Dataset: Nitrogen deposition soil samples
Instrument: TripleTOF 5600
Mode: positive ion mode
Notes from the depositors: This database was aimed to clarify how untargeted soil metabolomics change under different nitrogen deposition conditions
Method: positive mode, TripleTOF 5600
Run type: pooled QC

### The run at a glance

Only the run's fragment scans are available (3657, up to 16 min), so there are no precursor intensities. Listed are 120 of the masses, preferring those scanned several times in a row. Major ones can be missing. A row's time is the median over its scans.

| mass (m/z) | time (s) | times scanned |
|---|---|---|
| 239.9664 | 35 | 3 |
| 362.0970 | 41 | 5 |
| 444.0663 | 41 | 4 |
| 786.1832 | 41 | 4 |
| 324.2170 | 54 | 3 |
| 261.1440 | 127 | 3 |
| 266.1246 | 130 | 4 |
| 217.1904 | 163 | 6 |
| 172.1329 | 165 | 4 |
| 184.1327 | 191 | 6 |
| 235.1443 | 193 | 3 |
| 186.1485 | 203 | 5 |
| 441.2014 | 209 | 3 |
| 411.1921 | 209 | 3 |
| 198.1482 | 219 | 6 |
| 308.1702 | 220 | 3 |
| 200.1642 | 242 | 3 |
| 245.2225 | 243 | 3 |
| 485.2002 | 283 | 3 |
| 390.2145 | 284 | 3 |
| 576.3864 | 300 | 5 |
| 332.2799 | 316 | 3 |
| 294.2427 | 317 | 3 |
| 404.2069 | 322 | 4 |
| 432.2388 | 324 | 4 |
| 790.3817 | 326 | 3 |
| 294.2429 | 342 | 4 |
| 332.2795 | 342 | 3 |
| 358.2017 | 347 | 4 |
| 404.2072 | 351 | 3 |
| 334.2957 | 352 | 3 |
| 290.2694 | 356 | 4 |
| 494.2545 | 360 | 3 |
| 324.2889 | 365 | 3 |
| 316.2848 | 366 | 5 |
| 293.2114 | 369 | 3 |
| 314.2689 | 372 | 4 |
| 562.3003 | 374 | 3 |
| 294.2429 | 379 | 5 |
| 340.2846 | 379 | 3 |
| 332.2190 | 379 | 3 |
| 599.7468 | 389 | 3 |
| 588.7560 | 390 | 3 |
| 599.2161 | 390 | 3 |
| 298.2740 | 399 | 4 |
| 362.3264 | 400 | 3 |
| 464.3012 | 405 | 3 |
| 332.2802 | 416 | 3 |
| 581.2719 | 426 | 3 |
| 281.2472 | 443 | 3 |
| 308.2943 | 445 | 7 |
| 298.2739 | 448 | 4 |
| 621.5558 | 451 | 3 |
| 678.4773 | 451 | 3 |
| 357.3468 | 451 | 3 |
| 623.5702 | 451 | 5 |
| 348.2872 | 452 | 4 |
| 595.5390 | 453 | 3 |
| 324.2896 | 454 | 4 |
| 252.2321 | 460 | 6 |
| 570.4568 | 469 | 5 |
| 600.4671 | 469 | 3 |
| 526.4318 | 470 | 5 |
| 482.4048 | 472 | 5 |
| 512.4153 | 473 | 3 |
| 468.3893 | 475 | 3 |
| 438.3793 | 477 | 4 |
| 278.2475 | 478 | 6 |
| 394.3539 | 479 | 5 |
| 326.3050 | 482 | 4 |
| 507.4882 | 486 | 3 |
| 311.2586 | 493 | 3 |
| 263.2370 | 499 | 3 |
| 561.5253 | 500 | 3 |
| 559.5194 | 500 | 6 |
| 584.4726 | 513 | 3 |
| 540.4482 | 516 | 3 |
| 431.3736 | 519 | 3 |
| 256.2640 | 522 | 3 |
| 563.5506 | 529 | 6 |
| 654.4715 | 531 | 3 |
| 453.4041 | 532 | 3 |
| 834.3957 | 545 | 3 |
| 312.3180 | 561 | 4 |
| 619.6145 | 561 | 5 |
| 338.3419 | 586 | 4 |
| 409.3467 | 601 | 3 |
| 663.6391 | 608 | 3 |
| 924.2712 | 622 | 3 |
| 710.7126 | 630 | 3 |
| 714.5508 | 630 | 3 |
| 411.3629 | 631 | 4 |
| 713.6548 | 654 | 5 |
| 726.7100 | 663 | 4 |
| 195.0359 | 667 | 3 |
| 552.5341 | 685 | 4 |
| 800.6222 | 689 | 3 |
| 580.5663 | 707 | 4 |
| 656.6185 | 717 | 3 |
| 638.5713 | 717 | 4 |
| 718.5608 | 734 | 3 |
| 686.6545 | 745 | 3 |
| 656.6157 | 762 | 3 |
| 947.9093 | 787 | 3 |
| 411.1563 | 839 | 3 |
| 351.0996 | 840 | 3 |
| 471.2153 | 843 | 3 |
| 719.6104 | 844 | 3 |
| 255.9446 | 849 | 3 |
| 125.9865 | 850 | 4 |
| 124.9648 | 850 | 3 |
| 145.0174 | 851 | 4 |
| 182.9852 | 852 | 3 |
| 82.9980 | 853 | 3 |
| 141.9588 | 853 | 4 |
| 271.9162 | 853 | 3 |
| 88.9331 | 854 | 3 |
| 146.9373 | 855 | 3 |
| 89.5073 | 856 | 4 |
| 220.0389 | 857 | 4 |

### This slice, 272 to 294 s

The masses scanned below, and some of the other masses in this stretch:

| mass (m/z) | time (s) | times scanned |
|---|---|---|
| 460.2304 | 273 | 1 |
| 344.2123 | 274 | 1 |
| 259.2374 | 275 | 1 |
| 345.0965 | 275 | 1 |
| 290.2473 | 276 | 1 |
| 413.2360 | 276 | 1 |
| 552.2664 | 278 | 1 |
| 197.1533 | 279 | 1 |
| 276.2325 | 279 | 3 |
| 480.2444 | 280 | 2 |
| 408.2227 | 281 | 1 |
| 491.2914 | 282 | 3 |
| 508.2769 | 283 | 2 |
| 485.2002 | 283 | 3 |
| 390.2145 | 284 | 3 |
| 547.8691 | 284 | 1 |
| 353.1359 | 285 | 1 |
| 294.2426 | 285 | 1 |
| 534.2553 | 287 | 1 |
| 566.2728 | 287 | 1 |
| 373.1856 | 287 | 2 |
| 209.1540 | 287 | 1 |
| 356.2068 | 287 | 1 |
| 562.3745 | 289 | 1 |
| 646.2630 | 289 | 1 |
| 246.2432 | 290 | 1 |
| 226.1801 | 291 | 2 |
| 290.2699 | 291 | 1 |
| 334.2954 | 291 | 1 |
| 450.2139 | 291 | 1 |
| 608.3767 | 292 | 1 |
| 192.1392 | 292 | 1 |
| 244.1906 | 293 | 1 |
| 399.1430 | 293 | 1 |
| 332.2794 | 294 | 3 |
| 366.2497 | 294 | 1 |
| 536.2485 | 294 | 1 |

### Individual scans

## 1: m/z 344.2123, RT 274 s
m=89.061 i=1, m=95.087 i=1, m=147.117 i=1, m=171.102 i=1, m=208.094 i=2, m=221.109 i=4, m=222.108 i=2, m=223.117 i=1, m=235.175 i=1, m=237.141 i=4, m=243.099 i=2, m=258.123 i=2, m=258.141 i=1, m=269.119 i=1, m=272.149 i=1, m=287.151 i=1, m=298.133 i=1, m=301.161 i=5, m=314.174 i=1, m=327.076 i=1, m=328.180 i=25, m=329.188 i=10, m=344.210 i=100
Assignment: Likely formula C23H25N3 ([M+H]+, ion C23H26N3+). (p = 0.84).
Annotated peaks: 147.117 = C11H15+; 328.180 = C22H22N3+ (loss of CH4); 329.188 = C22H23N3+•; 344.210 = precursor
Structure candidates for C23H25N3 [M+H]+, most likely first: 0.37 Methyl violet 2B free base, CN(C)c1ccc(C(=C2C=CC(=N)C=C2)c2ccc(N(C)C)cc2)cc1; 0.63 other

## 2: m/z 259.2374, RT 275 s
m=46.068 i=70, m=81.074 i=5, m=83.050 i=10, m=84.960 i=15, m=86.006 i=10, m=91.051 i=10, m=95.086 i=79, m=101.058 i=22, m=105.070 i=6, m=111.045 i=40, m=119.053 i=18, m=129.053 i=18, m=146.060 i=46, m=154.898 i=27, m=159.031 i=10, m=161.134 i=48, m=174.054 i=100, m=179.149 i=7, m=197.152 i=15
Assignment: No formula scored well. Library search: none.

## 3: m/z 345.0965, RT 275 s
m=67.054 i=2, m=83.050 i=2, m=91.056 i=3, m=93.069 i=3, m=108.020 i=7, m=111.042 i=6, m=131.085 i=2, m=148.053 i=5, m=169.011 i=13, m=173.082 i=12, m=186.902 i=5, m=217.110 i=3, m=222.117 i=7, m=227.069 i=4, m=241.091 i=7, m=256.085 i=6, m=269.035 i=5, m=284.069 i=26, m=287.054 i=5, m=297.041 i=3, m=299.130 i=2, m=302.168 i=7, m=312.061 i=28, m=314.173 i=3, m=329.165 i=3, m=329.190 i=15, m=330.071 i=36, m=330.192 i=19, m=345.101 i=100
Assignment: Small ions: 131.085 C10H11+. No formula scored well. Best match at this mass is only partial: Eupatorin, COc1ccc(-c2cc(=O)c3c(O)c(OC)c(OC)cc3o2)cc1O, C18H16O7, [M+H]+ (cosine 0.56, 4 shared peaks).

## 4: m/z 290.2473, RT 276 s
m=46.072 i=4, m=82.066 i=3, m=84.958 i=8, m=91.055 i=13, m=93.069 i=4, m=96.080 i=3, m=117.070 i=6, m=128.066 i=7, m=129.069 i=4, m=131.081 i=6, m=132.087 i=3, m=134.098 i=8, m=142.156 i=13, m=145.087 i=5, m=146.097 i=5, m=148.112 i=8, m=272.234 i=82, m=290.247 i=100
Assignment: Ion formula probably C19H32NO+. A better scan would help confirm this.

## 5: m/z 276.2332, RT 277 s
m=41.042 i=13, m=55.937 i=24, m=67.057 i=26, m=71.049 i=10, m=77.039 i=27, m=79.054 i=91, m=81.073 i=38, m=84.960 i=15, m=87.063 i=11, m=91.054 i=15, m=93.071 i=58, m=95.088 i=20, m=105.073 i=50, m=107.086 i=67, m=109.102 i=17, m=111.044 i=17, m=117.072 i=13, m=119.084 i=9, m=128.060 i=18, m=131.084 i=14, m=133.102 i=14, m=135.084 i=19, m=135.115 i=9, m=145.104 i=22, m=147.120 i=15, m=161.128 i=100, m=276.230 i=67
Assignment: Small ions: 133.102 C10H13+, 109.102 C8H13+, 107.086 C8H11+, 91.054 C7H7+, 79.054 C6H7+, 77.039 C6H5+. Often a marker: 91.054 (benzyl or tropylium); isomers are possible. No formula scored well. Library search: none.

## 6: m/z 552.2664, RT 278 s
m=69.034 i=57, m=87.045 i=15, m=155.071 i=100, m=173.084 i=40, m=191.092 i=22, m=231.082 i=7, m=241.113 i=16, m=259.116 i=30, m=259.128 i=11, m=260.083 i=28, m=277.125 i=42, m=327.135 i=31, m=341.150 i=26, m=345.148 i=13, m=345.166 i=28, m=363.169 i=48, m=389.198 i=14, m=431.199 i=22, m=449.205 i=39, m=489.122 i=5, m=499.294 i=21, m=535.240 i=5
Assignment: Composition C24H42NO13+; not identified further. (p = 0.99).
Annotated peaks: 69.034 = C4H5O+; 87.045 = C4H7O2+; 155.071 = C8H11O3+; 173.084 = C11H11NO+•; 191.092 = C8H15O5+; 231.082 = C17H11O+; 260.083 = C18H12O2+•; 389.198 = C22H29O6+; 535.240 = C24H39O13+ (loss of NH3)

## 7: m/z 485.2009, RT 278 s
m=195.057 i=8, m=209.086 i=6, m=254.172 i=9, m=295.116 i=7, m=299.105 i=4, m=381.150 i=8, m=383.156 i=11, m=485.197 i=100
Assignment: Ion formula probably C21H34NaO11+. A better scan would help confirm this.

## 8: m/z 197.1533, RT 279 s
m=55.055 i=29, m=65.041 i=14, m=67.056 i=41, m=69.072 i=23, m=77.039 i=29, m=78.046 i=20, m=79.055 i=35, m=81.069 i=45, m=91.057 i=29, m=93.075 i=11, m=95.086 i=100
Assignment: Composition C12H21O2+; not identified further. A better scan would help confirm this. (p = 0.98).
Annotated peaks: 55.055 = C4H7+; 77.039 = C6H5+; 78.046 = C6H6+•; 79.055 = C6H7+; 95.086 = C7H11+

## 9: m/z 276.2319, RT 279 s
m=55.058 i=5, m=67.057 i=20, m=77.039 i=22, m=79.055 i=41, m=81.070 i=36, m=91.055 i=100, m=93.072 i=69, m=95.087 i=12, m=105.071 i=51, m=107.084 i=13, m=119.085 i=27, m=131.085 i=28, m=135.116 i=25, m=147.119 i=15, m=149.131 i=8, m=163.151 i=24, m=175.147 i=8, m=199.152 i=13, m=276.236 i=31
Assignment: Composition C18H30NO+; not identified further. A better scan would help confirm this. (p = 0.98).
Annotated peaks: 77.039 = C6H5+; 81.070 = C6H9+; 91.055 = C7H7+; 105.071 = C8H9+; 119.085 = C9H11+; 131.085 = C10H11+; 135.116 = C10H15+; 276.236 = precursor

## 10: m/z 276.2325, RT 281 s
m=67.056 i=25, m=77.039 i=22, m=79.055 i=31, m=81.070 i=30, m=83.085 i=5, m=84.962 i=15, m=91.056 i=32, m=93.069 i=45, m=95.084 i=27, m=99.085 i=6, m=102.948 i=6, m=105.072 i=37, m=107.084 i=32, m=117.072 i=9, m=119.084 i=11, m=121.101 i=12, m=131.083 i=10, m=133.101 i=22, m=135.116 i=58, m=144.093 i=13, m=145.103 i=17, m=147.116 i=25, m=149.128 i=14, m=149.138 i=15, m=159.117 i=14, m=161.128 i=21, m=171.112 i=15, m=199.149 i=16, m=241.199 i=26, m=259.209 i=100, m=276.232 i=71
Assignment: Composition C18H30NO+; not identified further. A better scan would help confirm this.

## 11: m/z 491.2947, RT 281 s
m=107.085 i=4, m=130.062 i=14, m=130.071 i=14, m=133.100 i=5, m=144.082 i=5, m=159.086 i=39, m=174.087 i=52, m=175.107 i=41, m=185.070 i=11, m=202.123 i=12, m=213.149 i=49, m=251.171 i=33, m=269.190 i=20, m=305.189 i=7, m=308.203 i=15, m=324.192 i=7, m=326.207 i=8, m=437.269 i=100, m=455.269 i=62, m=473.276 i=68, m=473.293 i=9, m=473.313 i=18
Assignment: Ion formula probably C27H43N2O4S+. (p = 0.53).
Annotated peaks: 107.085 = C8H11+; 133.100 = C10H13+; 175.107 = C7H15N2O3+; 185.070 = C11H9N2O+; 202.123 = C13H16NO+; 213.149 = C12H21O3+; 251.171 = C15H25NS+•; 269.190 = C19H25O+; 305.189 = C14H29N2O3S+; 437.269 = C25H41O4S+ (loss of C2H2N2)
Structure candidates for C27H42N2O4S [M+H]+, most likely first: 0.35 CC(CCC(=O)Nc1nccs1)C1CCC2C3C(O)CC4CC(O)CCC4(C)C3CC(O)C12C; 0.65 other

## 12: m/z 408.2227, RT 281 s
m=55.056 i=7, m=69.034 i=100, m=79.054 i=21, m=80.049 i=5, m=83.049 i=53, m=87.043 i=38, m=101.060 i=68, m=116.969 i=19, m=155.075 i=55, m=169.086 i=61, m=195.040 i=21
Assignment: Likely formula C18H30O9 ([M+NH4]+, ion C18H34NO9+). (p = 0.94).
Annotated peaks: 69.034 = C4H5O+; 79.054 = C6H7+; 83.049 = C5H7O+; 101.060 = C5H9O2+; 169.086 = C9H13O3+

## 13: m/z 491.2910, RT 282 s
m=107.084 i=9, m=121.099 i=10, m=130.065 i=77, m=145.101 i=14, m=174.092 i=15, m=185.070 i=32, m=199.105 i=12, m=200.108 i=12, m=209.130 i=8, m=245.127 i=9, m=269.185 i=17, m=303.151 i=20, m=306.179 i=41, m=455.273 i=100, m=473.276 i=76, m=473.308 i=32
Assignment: Ion formula probably C30H39N2O4+. (p = 0.79).
Annotated peaks: 130.065 = C9H8N+; 145.101 = C11H13+; 174.092 = C11H12NO+; 185.070 = C8H11NO4+•; 200.108 = C13H14NO+; 245.127 = C14H17N2O2+; 269.185 = C14H25N2O3+; 303.151 = C20H19N2O+; 455.273 = C30H35N2O2+ (loss of 2 H2O)

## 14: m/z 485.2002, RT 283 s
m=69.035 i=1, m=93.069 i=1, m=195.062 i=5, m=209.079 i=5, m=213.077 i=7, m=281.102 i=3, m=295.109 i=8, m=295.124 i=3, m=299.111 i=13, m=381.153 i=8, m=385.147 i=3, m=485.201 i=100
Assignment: Likely formula C21H34O11 ([M+Na]+, ion C21H34NaO11+). (p = 1.00).
Annotated peaks: 93.069 = C7H9+; 195.062 = C8H12NaO4+; 209.079 = C9H14NaO4+; 213.077 = C10H13O5+; 485.201 = precursor
Structure candidates for C21H34O11 [M+Na]+, most likely first: 0.23 COC(=O)CC(C)OC(=O)CC(C)OC(=O)CC(C)OC(=O)CC(C)OC(=O)CC(C)O (in silico); 0.77 other

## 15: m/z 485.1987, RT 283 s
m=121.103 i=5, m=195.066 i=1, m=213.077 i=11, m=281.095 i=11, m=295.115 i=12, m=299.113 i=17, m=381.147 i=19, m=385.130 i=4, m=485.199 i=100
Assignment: Likely formula C21H34O11 ([M+Na]+, ion C21H34NaO11+). (p = 0.96).
Annotated peaks: 195.066 = C10H11O4+; 213.077 = C10H13O5+; 295.115 = C13H20NaO6+; 299.113 = C14H19O7+; 485.199 = precursor
Structure candidates for C21H34O11 [M+Na]+, most likely first: 0.23 COC(=O)CC(C)OC(=O)CC(C)OC(=O)CC(C)OC(=O)CC(C)OC(=O)CC(C)O (in silico); 0.77 other

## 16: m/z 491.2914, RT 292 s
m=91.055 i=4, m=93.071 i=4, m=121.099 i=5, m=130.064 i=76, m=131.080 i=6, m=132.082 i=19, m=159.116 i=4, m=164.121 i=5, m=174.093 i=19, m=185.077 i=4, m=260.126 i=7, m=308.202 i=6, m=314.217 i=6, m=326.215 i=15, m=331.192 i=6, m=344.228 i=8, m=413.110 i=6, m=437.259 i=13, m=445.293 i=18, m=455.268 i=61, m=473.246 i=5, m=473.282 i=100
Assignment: Likely formula C30H38N2O4 ([M+H]+, ion C30H39N2O4+). (p = 0.85).
Annotated peaks: 91.055 = C7H7+; 93.071 = C7H9+; 130.064 = C9H8N+; 132.082 = C9H10N+; 174.093 = C11H12NO+; 260.126 = C15H18NO3+; 308.202 = C21H26NO+; 331.192 = C20H27O4+; 437.259 = C30H33N2O+ (loss of 3 H2O); 455.268 = C30H35N2O2+ (loss of 2 H2O); 473.282 = C30H37N2O3+ (loss of H2O)

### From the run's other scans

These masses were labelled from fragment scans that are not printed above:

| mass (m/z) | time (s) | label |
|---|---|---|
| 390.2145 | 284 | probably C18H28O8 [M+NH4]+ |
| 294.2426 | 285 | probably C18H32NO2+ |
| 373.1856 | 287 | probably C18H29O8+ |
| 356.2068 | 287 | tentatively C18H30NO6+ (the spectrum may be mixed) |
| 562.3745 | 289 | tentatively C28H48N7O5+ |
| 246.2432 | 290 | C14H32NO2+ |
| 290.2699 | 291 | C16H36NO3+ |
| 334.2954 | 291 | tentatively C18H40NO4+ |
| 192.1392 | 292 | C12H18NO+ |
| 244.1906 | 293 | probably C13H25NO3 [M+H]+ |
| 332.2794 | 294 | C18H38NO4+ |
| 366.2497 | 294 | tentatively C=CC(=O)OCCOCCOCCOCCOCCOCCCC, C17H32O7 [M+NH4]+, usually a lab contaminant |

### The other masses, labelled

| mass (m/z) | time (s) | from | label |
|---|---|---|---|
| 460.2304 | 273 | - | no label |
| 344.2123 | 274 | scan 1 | probably C23H25N3 [M+H]+ |
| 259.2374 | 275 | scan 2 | no label |
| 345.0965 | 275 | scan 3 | no label |
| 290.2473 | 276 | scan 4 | tentatively C19H32NO+ |
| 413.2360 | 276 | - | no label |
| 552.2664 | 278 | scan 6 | C24H42NO13+ |
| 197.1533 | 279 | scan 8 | probably C12H21O2+ |
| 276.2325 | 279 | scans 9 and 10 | probably C18H30NO+ |
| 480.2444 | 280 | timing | probably [M+NH4]+ of the molecule that gives 485.2002 (C21H34O11) |
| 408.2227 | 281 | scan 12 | probably C18H30O9 [M+NH4]+ |
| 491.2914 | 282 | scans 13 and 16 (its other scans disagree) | probably C30H38N2O4 [M+H]+ |
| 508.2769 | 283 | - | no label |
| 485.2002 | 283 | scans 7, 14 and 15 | probably C21H34O11 [M+Na]+ |
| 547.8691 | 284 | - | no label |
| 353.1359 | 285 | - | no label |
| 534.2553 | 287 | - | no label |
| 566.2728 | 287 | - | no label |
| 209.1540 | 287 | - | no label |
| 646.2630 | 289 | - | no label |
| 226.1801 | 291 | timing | probably [M+H-H2O]+ of the molecule that gives 244.1906 (C13H25NO3) |
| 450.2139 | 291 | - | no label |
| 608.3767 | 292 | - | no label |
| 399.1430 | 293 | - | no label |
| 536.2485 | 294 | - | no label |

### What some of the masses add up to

- At 283 s, 2 masses probably come from one molecule, C21H34O11: 485.2002 [M+Na]+ and 480.2444 [M+NH4]+.
- At 293 s, 2 masses probably come from one molecule, C13H25NO3: 244.1906 [M+H]+ and 226.1801 [M+H-H2O]+.